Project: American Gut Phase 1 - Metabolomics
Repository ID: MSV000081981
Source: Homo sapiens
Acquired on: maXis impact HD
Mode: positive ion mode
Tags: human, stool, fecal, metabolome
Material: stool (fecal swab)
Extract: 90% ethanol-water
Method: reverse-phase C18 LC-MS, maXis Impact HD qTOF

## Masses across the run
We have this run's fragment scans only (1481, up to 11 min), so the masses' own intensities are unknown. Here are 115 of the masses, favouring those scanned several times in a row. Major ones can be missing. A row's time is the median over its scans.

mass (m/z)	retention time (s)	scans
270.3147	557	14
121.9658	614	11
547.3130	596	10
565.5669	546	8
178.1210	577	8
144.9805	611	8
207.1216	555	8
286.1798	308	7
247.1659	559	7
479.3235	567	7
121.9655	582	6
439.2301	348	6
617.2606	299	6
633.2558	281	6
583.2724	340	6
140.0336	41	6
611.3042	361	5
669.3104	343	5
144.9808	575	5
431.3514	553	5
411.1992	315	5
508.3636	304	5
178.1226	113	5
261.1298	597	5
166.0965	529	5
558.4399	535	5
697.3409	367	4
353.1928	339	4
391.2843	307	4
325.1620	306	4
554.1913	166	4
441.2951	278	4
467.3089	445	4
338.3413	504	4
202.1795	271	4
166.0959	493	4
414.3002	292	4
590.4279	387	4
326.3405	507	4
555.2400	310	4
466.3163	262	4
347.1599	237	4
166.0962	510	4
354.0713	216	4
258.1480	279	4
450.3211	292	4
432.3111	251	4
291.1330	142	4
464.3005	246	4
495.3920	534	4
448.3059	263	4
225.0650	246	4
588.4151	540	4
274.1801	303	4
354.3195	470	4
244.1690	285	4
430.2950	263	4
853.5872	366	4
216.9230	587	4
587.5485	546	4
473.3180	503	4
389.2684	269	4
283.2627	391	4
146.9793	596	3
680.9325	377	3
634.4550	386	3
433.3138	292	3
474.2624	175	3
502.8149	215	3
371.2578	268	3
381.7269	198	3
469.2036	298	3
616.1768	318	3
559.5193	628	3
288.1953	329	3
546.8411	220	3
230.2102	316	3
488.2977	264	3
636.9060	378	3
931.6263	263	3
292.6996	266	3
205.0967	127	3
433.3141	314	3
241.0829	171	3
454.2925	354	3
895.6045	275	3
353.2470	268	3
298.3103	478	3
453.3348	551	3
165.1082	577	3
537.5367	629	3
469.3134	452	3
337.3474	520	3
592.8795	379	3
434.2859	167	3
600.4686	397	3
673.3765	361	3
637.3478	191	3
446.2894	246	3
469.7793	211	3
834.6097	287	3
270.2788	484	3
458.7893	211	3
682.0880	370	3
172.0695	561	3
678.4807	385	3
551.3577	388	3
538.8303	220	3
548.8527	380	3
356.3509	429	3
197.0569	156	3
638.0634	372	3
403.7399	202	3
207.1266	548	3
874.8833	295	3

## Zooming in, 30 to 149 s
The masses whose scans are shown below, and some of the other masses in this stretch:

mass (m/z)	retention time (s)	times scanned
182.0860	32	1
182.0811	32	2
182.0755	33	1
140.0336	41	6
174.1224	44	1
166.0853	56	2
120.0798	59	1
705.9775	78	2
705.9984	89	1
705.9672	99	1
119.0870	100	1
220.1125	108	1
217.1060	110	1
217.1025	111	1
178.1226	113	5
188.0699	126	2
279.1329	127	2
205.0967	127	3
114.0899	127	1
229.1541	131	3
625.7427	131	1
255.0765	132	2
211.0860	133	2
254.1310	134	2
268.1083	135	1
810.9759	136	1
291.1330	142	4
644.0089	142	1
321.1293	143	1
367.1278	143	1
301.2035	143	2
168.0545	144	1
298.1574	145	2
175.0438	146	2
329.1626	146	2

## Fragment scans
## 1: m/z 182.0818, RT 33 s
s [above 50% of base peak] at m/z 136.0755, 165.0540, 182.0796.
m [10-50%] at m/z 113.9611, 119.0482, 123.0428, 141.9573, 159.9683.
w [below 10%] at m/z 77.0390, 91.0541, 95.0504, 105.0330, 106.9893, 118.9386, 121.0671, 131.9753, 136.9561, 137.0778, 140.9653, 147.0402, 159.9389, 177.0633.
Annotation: Likely Tyrosine, NC(Cc1ccc(O)cc1)C(=O)O (C9H11NO3, [M+H]+). Likely class: Carboxylic acids and derivatives. This scan alone may not settle the call.
Peak formulas, by exact mass:
  182.0796: C9H12NO3+ precursor
  165.0540: C9H9O3+
  136.0755: C8H10NO+ tyrosine immonium
  123.0428: C7H7O2+
  119.0482: C8H7O+
  105.0330: C7H5O+
  91.0541: C7H7+ benzyl/tropylium
Chance of each structure for C9H11NO3 [M+H]+:
  Tyrosine, NC(Cc1ccc(O)cc1)C(=O)O: 89%
  not listed: 11%

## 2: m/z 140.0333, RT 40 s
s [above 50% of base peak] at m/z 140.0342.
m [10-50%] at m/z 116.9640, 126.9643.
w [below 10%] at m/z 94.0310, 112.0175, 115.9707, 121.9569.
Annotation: Tentative composition C6H6NO3+. This scan alone may not settle the call.

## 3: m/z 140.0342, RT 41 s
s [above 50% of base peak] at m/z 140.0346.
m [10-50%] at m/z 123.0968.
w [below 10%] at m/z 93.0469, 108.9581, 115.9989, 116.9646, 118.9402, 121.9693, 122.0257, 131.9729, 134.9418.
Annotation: Tentative composition C6H6NO3+.

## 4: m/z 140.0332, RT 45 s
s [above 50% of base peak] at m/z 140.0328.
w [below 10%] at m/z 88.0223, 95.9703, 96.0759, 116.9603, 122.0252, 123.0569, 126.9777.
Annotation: Tentative composition C6H6NO3+. This scan alone may not settle the call.

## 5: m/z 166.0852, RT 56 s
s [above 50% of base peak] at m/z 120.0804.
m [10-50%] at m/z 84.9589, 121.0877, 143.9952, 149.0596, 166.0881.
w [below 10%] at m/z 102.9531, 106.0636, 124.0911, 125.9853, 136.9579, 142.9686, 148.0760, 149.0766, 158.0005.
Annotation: Likely Phenylalanine, NC(Cc1ccccc1)C(=O)O (C9H11NO2, [M+H]+). Likely class: Carboxylic acids and derivatives.
Peak formulas, by exact mass:
  149.0596: C9H9O2+
  148.0760: C9H10NO+
  121.0877: C8H11N+•
  120.0804: C8H10N+ phenylalanine immonium
Chance of each structure for C9H11NO2 [M+H]+:
  Phenylalanine, NC(Cc1ccccc1)C(=O)O: 88%
  not listed: 12%

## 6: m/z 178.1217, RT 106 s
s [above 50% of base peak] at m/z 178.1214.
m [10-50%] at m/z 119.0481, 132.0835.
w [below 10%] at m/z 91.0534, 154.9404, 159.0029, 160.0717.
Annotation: Ion formula C11H16NO+; adduct and structure open. This scan alone may not settle the call.
Peak formulas, by exact mass:
  178.1214: C11H16NO+ precursor
  119.0481: C8H7O+
  91.0534: C7H7+
Chance of each structure for C11H16NO [M]+:
  (2-formylphenyl)methyl-trimethylazanium, C[N+](C)(C)Cc1ccccc1C=O: 20%
  [(E)-2-(4-hydroxyphenyl)ethenyl]-trimethylazanium, C[N+](C)(C)C=Cc1ccc(O)cc1: 5%
  trimethyl(phenacyl)azanium, C[N+](C)(C)CC(=O)c1ccccc1: 4%
  trimethyl-(4-methylbenzoyl)azanium, Cc1ccc(C(=O)[N+](C)(C)C)cc1: 3%
  not listed: 68%

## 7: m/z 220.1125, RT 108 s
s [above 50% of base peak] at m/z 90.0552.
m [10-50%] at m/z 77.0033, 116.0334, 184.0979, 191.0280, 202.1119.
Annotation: Low-mass fragments fit 90.0552 C3H8NO2+. No confident formula. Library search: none.

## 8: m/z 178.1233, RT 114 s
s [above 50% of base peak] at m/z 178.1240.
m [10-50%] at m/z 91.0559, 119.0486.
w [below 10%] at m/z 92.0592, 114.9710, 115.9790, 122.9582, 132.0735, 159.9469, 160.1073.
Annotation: Losses from the precursor: C3H9N to 119.0486. No confident formula. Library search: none.

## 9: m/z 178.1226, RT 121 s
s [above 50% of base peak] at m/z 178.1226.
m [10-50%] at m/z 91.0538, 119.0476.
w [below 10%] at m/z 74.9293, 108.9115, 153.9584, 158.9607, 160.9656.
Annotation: Ion formula C11H16NO+; adduct and structure open.

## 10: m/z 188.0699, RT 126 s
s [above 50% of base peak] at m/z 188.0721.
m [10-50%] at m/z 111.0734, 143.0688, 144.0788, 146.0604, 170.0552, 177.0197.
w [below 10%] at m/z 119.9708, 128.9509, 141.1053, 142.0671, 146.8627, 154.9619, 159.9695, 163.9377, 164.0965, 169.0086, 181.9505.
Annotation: Losses from the precursor: CO2 to 144.0788. No confident formula. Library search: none.

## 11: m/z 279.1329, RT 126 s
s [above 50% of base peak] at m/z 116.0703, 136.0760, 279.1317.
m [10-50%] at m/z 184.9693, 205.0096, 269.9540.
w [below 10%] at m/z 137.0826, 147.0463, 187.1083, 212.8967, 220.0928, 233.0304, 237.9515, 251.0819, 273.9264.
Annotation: [M+H]+ of C14H18N2O4; probably tyrosyl-proline, NC(Cc1ccc(O)cc1)C(=O)N1CCCC1C(=O)O or a near isomer. Likely class: Carboxylic acids and derivatives.
Peak formulas, by exact mass:
  279.1317: C14H19N2O4+ precursor
  136.0760: C8H10NO+
  116.0703: C5H10NO2+
Chance of each structure for C14H18N2O4 [M+H]+:
  tyrosyl-proline, NC(Cc1ccc(O)cc1)C(=O)N1CCCC1C(=O)O: 46%
  NC(Cc1cccc(O)c1)C(=O)N1CCCC1C(=O)O (in silico): 3%
  not listed: 51%

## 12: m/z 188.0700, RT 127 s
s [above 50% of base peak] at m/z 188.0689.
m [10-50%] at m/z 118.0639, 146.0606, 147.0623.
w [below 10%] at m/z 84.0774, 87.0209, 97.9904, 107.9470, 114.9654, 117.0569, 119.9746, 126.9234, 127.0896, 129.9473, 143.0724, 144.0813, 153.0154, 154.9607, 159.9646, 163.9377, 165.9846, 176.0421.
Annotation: Ion formula C11H10NO2+; adduct and structure open.
Peak formulas, by exact mass:
  188.0689: C11H10NO2+ precursor
  146.0606: C9H8NO+
  144.0813: C10H10N+
  143.0724: C10H9N+•
  118.0639: C8H8N+
  117.0569: C8H7N+•

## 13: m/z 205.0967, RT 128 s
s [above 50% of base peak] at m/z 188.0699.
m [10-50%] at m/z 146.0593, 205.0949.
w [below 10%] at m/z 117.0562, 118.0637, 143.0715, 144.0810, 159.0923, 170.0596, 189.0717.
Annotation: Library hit: Tryptophan; C11H12N2O2; [M+H]+; NC(Cc1c[nH]c2ccccc12)C(=O)O. Ambiguous: O=C(O)CNCc1c[nH]c2ccccc12 fits too. Class: Organoheterocyclic compounds / Indoles and derivatives.
Peak formulas, by exact mass:
  205.0949: C11H13N2O2+ precursor
  188.0699: C11H10NO2+
  170.0596: C11H8NO+
  146.0593: C9H8NO+
  144.0810: C10H10N+

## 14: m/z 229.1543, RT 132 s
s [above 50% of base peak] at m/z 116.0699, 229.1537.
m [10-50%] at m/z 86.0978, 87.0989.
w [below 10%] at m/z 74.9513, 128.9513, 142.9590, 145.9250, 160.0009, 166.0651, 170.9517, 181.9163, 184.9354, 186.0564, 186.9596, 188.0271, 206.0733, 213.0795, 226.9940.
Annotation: Likely formula C11H20N2O3 ([M+H]+, ion C11H21N2O3+). Likely class: Carboxylic acids and derivatives. This scan alone may not settle the call.
Peak formulas, by exact mass:
  229.1537: C11H21N2O3+ precursor
  116.0699: C5H10NO2+
Chance of each structure for C11H20N2O3 [M+H]+:
  H-Ile-Pro-OH, CCC(C)C(N)C(=O)N1CCCC1C(=O)O: 9%
  Leucylproline, CC(C)CC(N)C(=O)N1CCCC1C(=O)O: 7%
  not listed: 84%

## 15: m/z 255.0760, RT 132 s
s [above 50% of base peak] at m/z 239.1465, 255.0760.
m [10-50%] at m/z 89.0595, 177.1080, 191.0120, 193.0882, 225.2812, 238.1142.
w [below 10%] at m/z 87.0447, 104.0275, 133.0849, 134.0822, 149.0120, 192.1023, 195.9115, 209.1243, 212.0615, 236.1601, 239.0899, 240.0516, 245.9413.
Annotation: Low-mass fragments fit 89.0595 C4H9O2+, 87.0447 C4H7O2+. Possible markers: 89.0595 (polyethylene glycol unit). No confident formula. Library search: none.

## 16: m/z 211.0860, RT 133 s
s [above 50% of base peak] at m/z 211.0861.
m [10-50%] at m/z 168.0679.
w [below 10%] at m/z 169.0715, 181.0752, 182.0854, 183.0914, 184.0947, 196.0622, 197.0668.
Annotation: Putatively Pyocyanin (C13H10N2O, [M+H]+): Cn1c2cccc(=O)c-2nc2ccccc21. Class: Organoheterocyclic compounds / Diazanaphthalenes.
Peak formulas, by exact mass:
  211.0861: C13H11N2O+ precursor
  196.0622: C12H8N2O+•
  183.0914: C12H11N2+
  181.0752: C12H9N2+
  168.0679: C11H8N2+•

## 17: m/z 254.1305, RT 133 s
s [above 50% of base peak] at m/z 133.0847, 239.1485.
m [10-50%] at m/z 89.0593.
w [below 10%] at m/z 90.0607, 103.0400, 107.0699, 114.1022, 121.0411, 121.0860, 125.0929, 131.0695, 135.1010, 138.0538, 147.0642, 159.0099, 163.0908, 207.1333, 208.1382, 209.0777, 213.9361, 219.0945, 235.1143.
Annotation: Low-mass fragments fit 114.1022 C5H12N3+. No confident formula. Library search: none.

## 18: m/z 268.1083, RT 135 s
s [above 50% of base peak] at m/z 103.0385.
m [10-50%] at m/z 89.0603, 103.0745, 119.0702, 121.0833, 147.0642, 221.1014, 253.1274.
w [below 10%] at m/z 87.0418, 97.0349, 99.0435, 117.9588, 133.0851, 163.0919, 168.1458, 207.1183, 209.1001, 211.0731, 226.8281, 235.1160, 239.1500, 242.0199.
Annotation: Low-mass fragments fit 89.0603 C4H9O2+. No confident formula. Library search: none.

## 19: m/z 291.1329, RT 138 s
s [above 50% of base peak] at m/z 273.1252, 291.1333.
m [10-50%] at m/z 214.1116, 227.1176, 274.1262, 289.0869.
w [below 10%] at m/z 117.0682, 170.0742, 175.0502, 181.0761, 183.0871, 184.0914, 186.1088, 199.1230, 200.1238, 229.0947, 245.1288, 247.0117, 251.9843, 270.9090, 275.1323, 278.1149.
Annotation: Tentative composition C15H19N2O4+.

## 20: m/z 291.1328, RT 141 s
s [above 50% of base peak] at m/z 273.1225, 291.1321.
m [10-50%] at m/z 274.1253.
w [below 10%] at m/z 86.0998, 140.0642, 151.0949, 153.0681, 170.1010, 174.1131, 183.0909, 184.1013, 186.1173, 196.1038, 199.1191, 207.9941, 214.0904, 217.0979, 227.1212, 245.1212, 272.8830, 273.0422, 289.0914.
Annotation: Likely formula C15H18N2O4 ([M+H]+, ion C15H19N2O4+). This scan alone may not settle the call.
Peak formulas, by exact mass:
  291.1321: C15H19N2O4+ precursor
  273.1225: C15H17N2O3+
  183.0909: C12H11N2+

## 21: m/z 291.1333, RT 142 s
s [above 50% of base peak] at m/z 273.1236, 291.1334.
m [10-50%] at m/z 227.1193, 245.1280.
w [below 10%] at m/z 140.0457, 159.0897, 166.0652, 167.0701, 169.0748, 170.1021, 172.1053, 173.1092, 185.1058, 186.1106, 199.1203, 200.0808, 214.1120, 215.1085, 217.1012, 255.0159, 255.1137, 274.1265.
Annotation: Likely formula C15H18N2O4 ([M+H]+, ion C15H19N2O4+). This scan alone may not settle the call.
Peak formulas, by exact mass:
  291.1334: C15H19N2O4+ precursor
  273.1236: C15H17N2O3+
  245.1280: C14H17N2O2+

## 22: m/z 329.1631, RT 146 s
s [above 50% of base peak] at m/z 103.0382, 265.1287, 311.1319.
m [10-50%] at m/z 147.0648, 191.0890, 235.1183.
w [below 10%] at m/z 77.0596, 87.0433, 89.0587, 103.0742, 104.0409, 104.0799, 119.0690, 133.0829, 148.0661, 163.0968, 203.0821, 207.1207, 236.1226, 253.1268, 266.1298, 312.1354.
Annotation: Low-mass fragments fit 103.0382 C4H7O3+, 89.0587 C4H9O2+, 87.0433 C4H7O2+. No confident formula. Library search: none.

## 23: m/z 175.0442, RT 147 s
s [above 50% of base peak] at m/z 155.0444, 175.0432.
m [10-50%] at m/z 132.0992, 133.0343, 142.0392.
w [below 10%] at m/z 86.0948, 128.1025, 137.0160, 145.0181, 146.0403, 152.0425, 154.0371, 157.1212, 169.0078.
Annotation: Losses from the precursor: C2H2O to 133.0343. No confident formula. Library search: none.

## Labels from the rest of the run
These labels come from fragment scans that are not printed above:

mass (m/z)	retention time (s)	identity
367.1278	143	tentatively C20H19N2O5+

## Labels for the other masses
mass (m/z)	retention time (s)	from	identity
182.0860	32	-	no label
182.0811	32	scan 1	likely Tyrosine, C9H11NO3 [M+H]+
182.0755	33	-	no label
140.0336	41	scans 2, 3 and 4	tentatively C6H6NO3+
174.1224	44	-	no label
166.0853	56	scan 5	likely Phenylalanine, C9H11NO2 [M+H]+
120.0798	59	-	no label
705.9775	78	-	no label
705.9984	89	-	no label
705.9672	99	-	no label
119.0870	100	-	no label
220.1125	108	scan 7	no label
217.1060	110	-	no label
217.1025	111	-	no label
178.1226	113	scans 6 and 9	probably C11H16NO+
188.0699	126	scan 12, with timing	probably [M+H-NH3]+ of the molecule that gives 205.0967 (putatively Tryptophan or an isomer)
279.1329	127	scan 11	likely tyrosyl-proline or an isomer, C14H18N2O4 [M+H]+
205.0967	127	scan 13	putatively Tryptophan or an isomer, C11H12N2O2 [M+H]+
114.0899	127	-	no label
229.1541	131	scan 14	probably C11H20N2O3 [M+H]+
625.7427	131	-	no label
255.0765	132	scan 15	no label
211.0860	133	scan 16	putatively Pyocyanin, C13H10N2O [M+H]+
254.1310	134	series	likely an ethoxylated polymer, in a series with steps of C2H4O
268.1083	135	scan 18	no label
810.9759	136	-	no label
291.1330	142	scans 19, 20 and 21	probably C15H18N2O4 [M+H]+
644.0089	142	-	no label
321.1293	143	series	likely an ethoxylated polymer, in a series with steps of C2H4O
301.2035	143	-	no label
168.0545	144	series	likely an ethoxylated polymer, in a series with steps of C2H4O
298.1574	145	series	likely an ethoxylated polymer, in a series with steps of C2H4O
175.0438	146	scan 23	no label
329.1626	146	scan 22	no label

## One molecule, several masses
- At 127 s, 2 masses probably come from one molecule, putatively Tryptophan or an isomer (C11H12N2O2): 205.0967 [M+H]+ and 188.0699 [M+H-NH3]+.